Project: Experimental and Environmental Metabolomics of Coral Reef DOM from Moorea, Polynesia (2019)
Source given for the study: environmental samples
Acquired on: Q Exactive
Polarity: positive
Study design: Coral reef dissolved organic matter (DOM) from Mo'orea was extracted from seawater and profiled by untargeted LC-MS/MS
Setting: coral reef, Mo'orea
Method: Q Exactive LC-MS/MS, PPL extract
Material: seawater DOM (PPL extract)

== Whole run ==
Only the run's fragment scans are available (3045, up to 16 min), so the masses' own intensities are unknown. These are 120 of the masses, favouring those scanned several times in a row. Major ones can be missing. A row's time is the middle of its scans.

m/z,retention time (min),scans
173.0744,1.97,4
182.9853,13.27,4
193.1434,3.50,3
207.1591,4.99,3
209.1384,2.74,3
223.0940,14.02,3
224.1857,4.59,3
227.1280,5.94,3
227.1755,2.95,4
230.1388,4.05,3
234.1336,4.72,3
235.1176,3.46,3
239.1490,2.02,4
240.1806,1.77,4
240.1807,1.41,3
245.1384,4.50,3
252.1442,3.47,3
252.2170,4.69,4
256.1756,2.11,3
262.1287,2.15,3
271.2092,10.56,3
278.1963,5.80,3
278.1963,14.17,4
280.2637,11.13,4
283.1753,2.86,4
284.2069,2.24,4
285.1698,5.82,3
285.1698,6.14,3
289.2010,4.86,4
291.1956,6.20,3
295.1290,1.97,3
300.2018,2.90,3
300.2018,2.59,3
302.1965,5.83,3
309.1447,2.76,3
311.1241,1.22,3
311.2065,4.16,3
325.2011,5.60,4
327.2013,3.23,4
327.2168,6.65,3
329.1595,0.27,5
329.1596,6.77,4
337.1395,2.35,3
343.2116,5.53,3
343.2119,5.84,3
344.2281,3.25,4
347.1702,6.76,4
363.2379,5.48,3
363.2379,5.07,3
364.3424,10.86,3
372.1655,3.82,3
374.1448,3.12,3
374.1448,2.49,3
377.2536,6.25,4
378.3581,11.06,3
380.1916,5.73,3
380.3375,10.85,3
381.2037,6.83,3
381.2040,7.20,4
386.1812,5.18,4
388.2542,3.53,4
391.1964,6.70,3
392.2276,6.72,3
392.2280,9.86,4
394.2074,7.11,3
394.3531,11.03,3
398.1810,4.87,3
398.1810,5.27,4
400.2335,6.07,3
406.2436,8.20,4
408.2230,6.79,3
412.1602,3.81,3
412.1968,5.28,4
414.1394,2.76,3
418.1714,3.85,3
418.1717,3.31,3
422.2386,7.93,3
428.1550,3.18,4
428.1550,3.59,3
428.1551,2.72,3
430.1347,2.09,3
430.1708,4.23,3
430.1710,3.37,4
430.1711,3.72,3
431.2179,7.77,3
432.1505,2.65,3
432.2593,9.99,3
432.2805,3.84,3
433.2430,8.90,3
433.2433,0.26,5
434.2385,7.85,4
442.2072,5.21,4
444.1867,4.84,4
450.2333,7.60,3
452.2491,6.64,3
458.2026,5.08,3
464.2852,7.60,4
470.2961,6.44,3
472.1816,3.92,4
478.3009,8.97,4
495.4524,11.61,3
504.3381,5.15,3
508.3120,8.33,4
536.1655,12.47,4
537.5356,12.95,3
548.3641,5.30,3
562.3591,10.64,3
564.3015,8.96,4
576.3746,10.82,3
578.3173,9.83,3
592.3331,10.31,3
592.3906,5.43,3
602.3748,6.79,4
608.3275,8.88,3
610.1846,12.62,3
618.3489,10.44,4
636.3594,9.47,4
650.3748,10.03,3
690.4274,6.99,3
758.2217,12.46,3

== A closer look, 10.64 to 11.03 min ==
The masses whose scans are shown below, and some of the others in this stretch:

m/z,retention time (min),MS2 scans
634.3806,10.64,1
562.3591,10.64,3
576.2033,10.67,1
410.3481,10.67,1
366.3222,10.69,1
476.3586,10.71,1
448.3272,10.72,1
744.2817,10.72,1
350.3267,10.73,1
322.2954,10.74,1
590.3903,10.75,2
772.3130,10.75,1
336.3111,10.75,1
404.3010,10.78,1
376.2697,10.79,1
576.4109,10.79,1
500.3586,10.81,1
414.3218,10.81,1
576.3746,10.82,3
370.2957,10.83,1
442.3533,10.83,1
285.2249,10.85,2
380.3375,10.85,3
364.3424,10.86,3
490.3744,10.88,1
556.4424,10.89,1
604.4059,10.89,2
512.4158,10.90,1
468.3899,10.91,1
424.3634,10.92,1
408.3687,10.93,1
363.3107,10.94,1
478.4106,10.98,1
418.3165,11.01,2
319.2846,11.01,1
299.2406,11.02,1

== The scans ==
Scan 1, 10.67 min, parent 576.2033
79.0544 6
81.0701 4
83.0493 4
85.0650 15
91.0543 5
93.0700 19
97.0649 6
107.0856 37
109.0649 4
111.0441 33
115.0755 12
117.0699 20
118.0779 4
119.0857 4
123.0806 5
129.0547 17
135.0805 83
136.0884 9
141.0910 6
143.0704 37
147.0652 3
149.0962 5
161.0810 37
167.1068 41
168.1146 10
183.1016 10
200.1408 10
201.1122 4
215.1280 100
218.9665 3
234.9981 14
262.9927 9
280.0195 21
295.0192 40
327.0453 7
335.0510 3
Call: Formula candidates: C23H34N3O14+ 0.84. Top candidate: [M+H]+ of C23H33N3O14. Under C23H34N3O14+: peaks explained: 327.0453 C12H11N2O9+, 295.0192 C11H7N2O8+, 280.0195 C10H6N3O7+, 215.1280 C11H19O4+, 183.1016 C10H15O3+, 167.1068 C10H15O2+, 161.0810 C7H13O4+, 149.0962 C10H13O+, 143.0704 C7H11O3+, 141.0910 C8H13O2+, 135.0805 C9H11O+, 123.0806 C8H11O+, 117.0699 C9H9+, 115.0755 C6H11O2+, 111.0441 C6H7O2+, 109.0649 C7H9O+, 107.0856 C8H11+, 97.0649 C6H9O+, 93.0700 C7H9+, 91.0543 C7H7+, 85.0650 C5H9O+, 83.0493 C5H7O+, 79.0544 C6H7+. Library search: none.

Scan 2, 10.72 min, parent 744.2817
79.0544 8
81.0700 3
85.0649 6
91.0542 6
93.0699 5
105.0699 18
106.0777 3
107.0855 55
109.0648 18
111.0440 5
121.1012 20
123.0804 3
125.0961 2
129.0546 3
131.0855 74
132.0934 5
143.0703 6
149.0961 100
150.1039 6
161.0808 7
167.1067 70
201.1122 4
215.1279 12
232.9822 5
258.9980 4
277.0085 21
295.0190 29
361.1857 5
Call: Fragments with one fitting formula: 161.0808 C7H13O4+, 149.0961 C10H13O+, 143.0703 C7H11O3+, 131.0855 C10H11+, 121.1012 C9H13+, 109.0648 C7H9O+, 107.0855 C8H11+, 105.0699 C8H9+, 93.0699 C7H9+, 91.0542 C7H7+, 85.0649 C5H9O+, 79.0544 C6H7+. Formula candidates: C28H52NNaO18P+ 0.09. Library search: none.

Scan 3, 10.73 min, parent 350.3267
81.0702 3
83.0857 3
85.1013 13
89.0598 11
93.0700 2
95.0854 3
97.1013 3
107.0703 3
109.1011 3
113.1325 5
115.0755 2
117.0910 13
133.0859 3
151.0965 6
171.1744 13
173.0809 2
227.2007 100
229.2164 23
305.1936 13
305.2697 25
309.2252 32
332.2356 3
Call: Tentative composition C19H44NO4+.

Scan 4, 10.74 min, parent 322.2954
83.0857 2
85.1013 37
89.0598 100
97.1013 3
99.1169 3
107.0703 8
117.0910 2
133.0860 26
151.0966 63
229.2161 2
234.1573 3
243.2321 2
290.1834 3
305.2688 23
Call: Tentatively 2-[2-(2-undecoxyethoxy)ethoxy]ethanol, CCCCCCCCCCCOCCOCCOCCO or a related isomer (C17H36O4, [M+NH4]+). (p = 0.69). Likely class: Organooxygen compounds.
Assigned peaks:
- 85.1013 C6H13+
- 107.0703 C4H11O3+
- 151.0966 C6H15O4+
- 305.2688 C17H37O4+

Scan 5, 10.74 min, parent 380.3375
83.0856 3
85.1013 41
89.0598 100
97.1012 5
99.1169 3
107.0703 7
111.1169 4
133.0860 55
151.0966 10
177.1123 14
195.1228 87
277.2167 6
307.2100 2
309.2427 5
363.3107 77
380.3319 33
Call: Likely 3,6,9,12-Tetraoxatetracosan-1-ol, CCCCCCCCCCCCOCCOCCOCCOCCO or a close isomer (C20H42O5, [M+NH4]+). (p = 0.83). Likely class: Organooxygen compounds.
Assigned peaks:
- 85.1013 C6H13+
- 97.1012 C7H13+
- 107.0703 C4H11O3+
- 111.1169 C8H15+
- 151.0966 C6H15O4+
- 195.1228 C8H19O5+
- 363.3107 C20H43O5+

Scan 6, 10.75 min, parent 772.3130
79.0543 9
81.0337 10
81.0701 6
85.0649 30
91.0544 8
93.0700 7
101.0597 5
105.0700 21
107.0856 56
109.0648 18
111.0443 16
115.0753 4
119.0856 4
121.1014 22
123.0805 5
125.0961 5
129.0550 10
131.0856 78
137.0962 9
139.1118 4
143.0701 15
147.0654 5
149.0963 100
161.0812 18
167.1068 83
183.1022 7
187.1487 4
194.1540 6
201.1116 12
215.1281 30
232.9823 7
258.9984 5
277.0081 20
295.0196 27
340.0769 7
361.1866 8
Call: Fragments with one fitting formula: 167.1068 C10H15O2+, 161.0812 C7H13O4+, 149.0963 C10H13O+, 143.0701 C7H11O3+, 137.0962 C9H13O+, 131.0856 C10H11+, 125.0961 C8H13O+, 121.1014 C9H13+, 111.0443 C6H7O2+, 109.0648 C7H9O+, 107.0856 C8H11+, 105.0700 C8H9+, 93.0700 C7H9+, 91.0544 C7H7+, 85.0649 C5H9O+, 81.0701 C6H9+, 81.0337 C5H5O+, 79.0543 C6H7+. No confident formula. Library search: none.

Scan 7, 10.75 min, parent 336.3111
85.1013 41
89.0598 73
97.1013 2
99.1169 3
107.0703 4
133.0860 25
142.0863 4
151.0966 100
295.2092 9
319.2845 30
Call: Likely Triethylene Glycol Monododecyl Ether, CCCCCCCCCCCCOCCOCCOCCO or a close isomer (C18H38O4, [M+NH4]+). (p = 0.72). Likely class: Organooxygen compounds.
Assigned peaks:
- 85.1013 C6H13+
- 107.0703 C4H11O3+
- 151.0966 C6H15O4+
- 319.2845 C18H39O4+

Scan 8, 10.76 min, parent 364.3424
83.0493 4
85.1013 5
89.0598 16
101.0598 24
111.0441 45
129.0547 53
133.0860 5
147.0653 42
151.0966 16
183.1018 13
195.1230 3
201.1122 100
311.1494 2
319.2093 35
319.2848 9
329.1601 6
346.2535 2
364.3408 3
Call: Tentative composition C20H46NO4+.

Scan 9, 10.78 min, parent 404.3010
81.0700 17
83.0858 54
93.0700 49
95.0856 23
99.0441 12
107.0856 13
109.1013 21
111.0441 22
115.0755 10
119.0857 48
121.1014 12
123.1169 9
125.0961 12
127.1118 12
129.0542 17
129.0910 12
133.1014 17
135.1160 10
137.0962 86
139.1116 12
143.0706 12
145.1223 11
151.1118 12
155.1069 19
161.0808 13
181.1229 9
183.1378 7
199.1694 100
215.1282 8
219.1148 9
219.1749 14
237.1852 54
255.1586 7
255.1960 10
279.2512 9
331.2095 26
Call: Tentative composition C21H42NO6+. A better scan would help confirm this. (p = 0.75).
Assigned peaks:
- 81.0700 C6H9+
- 83.0858 C6H11+
- 93.0700 C7H9+
- 95.0856 C7H11+
- 99.0441 C5H7O2+
- 107.0856 C8H11+
- 109.1013 C8H13+
- 111.0441 C6H7O2+
- 115.0755 C6H11O2+
- 119.0857 C9H11+
- 121.1014 C9H13+
- 123.1169 C9H15+
- 125.0961 C8H13O+
- 127.1118 C8H15O+
- 129.0910 C7H13O2+
- 133.1014 C10H13+
- 135.1160 C10H15+
- 137.0962 C9H13O+
- 139.1116 C9H15O+
- 143.0706 C7H11O3+
- 145.1223 C8H17O2+
- 151.1118 C10H15O+
- 155.1069 C9H15O2+
- 161.0808 C7H13O4+
- 181.1229 C11H17O2+
- 183.1378 C11H19O2+
- 199.1694 C12H23O2+
- 215.1282 C11H19O4+
- 219.1749 C15H23O+
- 255.1960 C15H27O3+

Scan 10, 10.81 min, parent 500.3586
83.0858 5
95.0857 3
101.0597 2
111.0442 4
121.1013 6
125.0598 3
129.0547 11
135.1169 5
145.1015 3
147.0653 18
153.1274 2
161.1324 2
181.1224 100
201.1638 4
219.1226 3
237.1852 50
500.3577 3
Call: Tentative composition C27H50NO7+. (p = 0.71).
Assigned peaks:
- 83.0858 C6H11+
- 111.0442 C6H7O2+
- 121.1013 C9H13+
- 135.1169 C10H15+
- 181.1224 C11H17O2+
- 201.1638 C15H21+
- 237.1852 C15H25O2+
- 500.3577 C27H50NO7+ (precursor)

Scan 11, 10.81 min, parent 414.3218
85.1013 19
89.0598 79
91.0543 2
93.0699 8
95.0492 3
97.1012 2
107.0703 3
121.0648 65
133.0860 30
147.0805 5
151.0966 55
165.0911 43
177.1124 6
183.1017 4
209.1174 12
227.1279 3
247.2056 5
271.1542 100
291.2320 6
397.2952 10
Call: Likely formula C23H40O5 ([M+NH4]+, ion C23H44NO5+). (p = 0.99).
Assigned peaks:
- 85.1013 C6H13+
- 93.0699 C7H9+
- 121.0648 C8H9O+
- 151.0966 C6H15O4+
- 165.0911 C10H13O2+
- 183.1017 C10H15O3+
- 209.1174 C12H17O3+
- 271.1542 C14H23O5+
- 397.2952 C23H41O5+

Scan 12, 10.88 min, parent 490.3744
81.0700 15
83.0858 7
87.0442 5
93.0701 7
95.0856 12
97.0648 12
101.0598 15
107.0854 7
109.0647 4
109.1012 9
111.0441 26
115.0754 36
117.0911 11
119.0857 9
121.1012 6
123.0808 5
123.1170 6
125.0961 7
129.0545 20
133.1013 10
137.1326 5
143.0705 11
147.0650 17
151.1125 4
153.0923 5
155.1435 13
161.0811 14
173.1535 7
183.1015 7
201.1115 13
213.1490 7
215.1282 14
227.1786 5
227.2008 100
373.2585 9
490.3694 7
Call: Tentative composition C26H52NO7+. (p = 0.69).
Assigned peaks:
- 81.0700 C6H9+
- 83.0858 C6H11+
- 87.0442 C4H7O2+
- 93.0701 C7H9+
- 95.0856 C7H11+
- 97.0648 C6H9O+
- 101.0598 C5H9O2+
- 107.0854 C8H11+
- 109.0647 C7H9O+
- 109.1012 C8H13+
- 111.0441 C6H7O2+
- 115.0754 C6H11O2+
- 117.0911 C6H13O2+
- 119.0857 C9H11+
- 121.1012 C9H13+
- 123.0808 C8H11O+
- 123.1170 C9H15+
- 125.0961 C8H13O+
- 133.1013 C10H13+
- 137.1326 C10H17+
- 143.0705 C7H11O3+
- 151.1125 C10H15O+
- 155.1435 C10H19O+
- 161.0811 C7H13O4+
- 173.1535 C10H21O2+
- 183.1015 C10H15O3+
- 201.1115 C10H17O4+
- 213.1490 C12H21O3+
- 215.1282 C11H19O4+
- 227.2008 C14H27O2+
- 373.2585 C20H37O6+
- 490.3694 C26H52NO7+ (precursor)

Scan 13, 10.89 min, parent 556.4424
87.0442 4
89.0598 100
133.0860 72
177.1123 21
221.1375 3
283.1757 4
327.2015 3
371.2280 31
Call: Likely Octaethylene glycol monododecyl ether, CCCCCCCCCCCCOCCOCCOCCOCCOCCOCCOCCOCCO or a close isomer (C28H58O9, [M+NH4]+). (p = 0.75). Likely class: Organooxygen compounds.
Assigned peaks:
- 89.0598 C4H9O2+
- 133.0860 C6H13O3+
- 177.1123 C8H17O4+
- 371.2280 C16H35O9+

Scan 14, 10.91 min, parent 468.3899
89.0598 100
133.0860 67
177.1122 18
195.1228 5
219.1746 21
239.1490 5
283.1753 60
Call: Likely formula C24H50O7 ([M+NH4]+, ion C24H54NO7+). (p = 0.84). Likely class: Organooxygen compounds.
Chance of each structure for C24H50O7 [M+NH4]+:
- 38% Hexaethylene glycol monododecyl ether, CCCCCCCCCCCCOCCOCCOCCOCCOCCOCCO
- 5% CCCCCCCCCCC(C)OCCOCCOCCOCCOCCOCCO (in silico)
- 57% something else
Assigned peaks:
- 195.1228 C8H19O5+
- 219.1746 C15H23O+
- 239.1490 C10H23O6+
- 283.1753 C12H27O7+

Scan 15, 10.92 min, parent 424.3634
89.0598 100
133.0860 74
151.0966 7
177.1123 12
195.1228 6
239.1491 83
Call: Likely Laureth-5, CCCCCCCCCCCCOCCOCCOCCOCCOCCO or a close isomer (C22H46O6, [M+NH4]+). (p = 0.78). Likely class: Organooxygen compounds.
Chance of each structure for C22H46O6 [M+NH4]+:
- 49% Laureth-5, CCCCCCCCCCCCOCCOCCOCCOCCOCCO
- 17% CCCCCCCCCCC(C)OCCOCCOCCOCCOCCO
- 9% CCCCCCCCCC(CC)OCCOCCOCCOCCOCCO
- 4% CCCCCCCC(CCCC)OCCOCCOCCOCCOCCO
- 21% something else
Assigned peaks:
- 151.0966 C6H15O4+
- 195.1228 C8H19O5+
- 239.1491 C10H23O6+

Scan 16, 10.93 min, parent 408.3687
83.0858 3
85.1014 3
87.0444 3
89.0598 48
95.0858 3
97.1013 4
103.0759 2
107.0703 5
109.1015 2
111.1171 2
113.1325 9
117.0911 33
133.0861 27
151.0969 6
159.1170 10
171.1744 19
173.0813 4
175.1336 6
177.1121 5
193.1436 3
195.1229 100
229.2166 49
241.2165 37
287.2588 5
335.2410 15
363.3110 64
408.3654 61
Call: Mass differences fit C2H7N to 363.3110. Fragments with one fitting formula: 171.1744 C11H23O+, 159.1170 C12H15+, 151.0969 C6H15O4+, 133.0861 C6H13O3+, 117.0911 C6H13O2+, 113.1325 C8H17+, 89.0598 C4H9O2+. No confident formula. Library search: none.

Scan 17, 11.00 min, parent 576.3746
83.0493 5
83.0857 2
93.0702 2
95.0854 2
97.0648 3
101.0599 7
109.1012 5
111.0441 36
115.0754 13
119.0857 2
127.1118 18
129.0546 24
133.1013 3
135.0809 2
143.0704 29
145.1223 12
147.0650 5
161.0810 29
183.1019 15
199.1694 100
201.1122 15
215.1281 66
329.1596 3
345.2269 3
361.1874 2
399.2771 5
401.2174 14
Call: Likely formula C29H50O10 ([M+NH4]+, ion C29H54NO10+). (p = 1.00).
Assigned peaks:
- 83.0493 C5H7O+
- 101.0599 C5H9O2+
- 109.1012 C8H13+
- 111.0441 C6H7O2+
- 115.0754 C6H11O2+
- 127.1118 C8H15O+
- 143.0704 C7H11O3+
- 145.1223 C8H17O2+
- 161.0810 C7H13O4+
- 183.1019 C10H15O3+
- 199.1694 C12H23O2+
- 201.1122 C10H17O4+
- 215.1281 C11H19O4+
- 401.2174 C20H33O8+

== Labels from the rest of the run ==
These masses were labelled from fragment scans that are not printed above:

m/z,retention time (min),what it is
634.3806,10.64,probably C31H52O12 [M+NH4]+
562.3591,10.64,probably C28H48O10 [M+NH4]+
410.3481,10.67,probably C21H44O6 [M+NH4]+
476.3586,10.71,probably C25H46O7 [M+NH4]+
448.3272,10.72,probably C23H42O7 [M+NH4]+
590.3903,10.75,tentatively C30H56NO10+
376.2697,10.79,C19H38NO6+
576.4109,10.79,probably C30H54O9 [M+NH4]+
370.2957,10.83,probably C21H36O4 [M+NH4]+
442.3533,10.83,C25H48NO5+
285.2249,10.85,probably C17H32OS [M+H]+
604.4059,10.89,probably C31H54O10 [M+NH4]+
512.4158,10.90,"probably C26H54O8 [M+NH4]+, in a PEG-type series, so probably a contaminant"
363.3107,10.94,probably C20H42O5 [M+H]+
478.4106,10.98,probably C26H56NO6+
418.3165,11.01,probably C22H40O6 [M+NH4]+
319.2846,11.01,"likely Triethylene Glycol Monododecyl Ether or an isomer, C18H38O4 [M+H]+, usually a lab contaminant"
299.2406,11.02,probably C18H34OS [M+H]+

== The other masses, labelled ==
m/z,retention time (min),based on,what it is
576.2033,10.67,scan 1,unknown
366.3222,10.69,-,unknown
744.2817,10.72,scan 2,unknown
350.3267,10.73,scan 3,"tentatively C19H44NO4+, in a PEG-type series, so probably a contaminant"
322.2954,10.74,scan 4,"tentatively 2-[2-(2-undecoxyethoxy)ethoxy]ethanol or an isomer, C17H36O4 [M+NH4]+, usually a lab contaminant"
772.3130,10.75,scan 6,unknown
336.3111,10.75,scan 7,"likely Triethylene Glycol Monododecyl Ether or an isomer, C18H38O4 [M+NH4]+, usually a lab contaminant"
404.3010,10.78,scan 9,tentatively C21H42NO6+
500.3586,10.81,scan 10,tentatively C27H50NO7+
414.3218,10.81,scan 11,probably C23H40O5 [M+NH4]+
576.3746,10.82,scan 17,probably C29H50O10 [M+NH4]+
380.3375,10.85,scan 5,"likely 3,6,9,12-Tetraoxatetracosan-1-ol or an isomer, C20H42O5 [M+NH4]+, usually a lab contaminant"
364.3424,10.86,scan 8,"tentatively C20H46NO4+, in a PEG-type series, so probably a contaminant"
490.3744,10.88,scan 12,tentatively C26H52NO7+
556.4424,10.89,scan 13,"likely Octaethylene glycol monododecyl ether or an isomer, C28H58O9 [M+NH4]+, usually a lab contaminant"
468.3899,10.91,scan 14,"probably C24H50O7 [M+NH4]+, in a PEG-type series, so probably a contaminant"
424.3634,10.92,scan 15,"likely Laureth-5 or an isomer, C22H46O6 [M+NH4]+, usually a lab contaminant"
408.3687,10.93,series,"likely an ethoxylated polymer, one of a series 44.026 Da apart in neutral mass"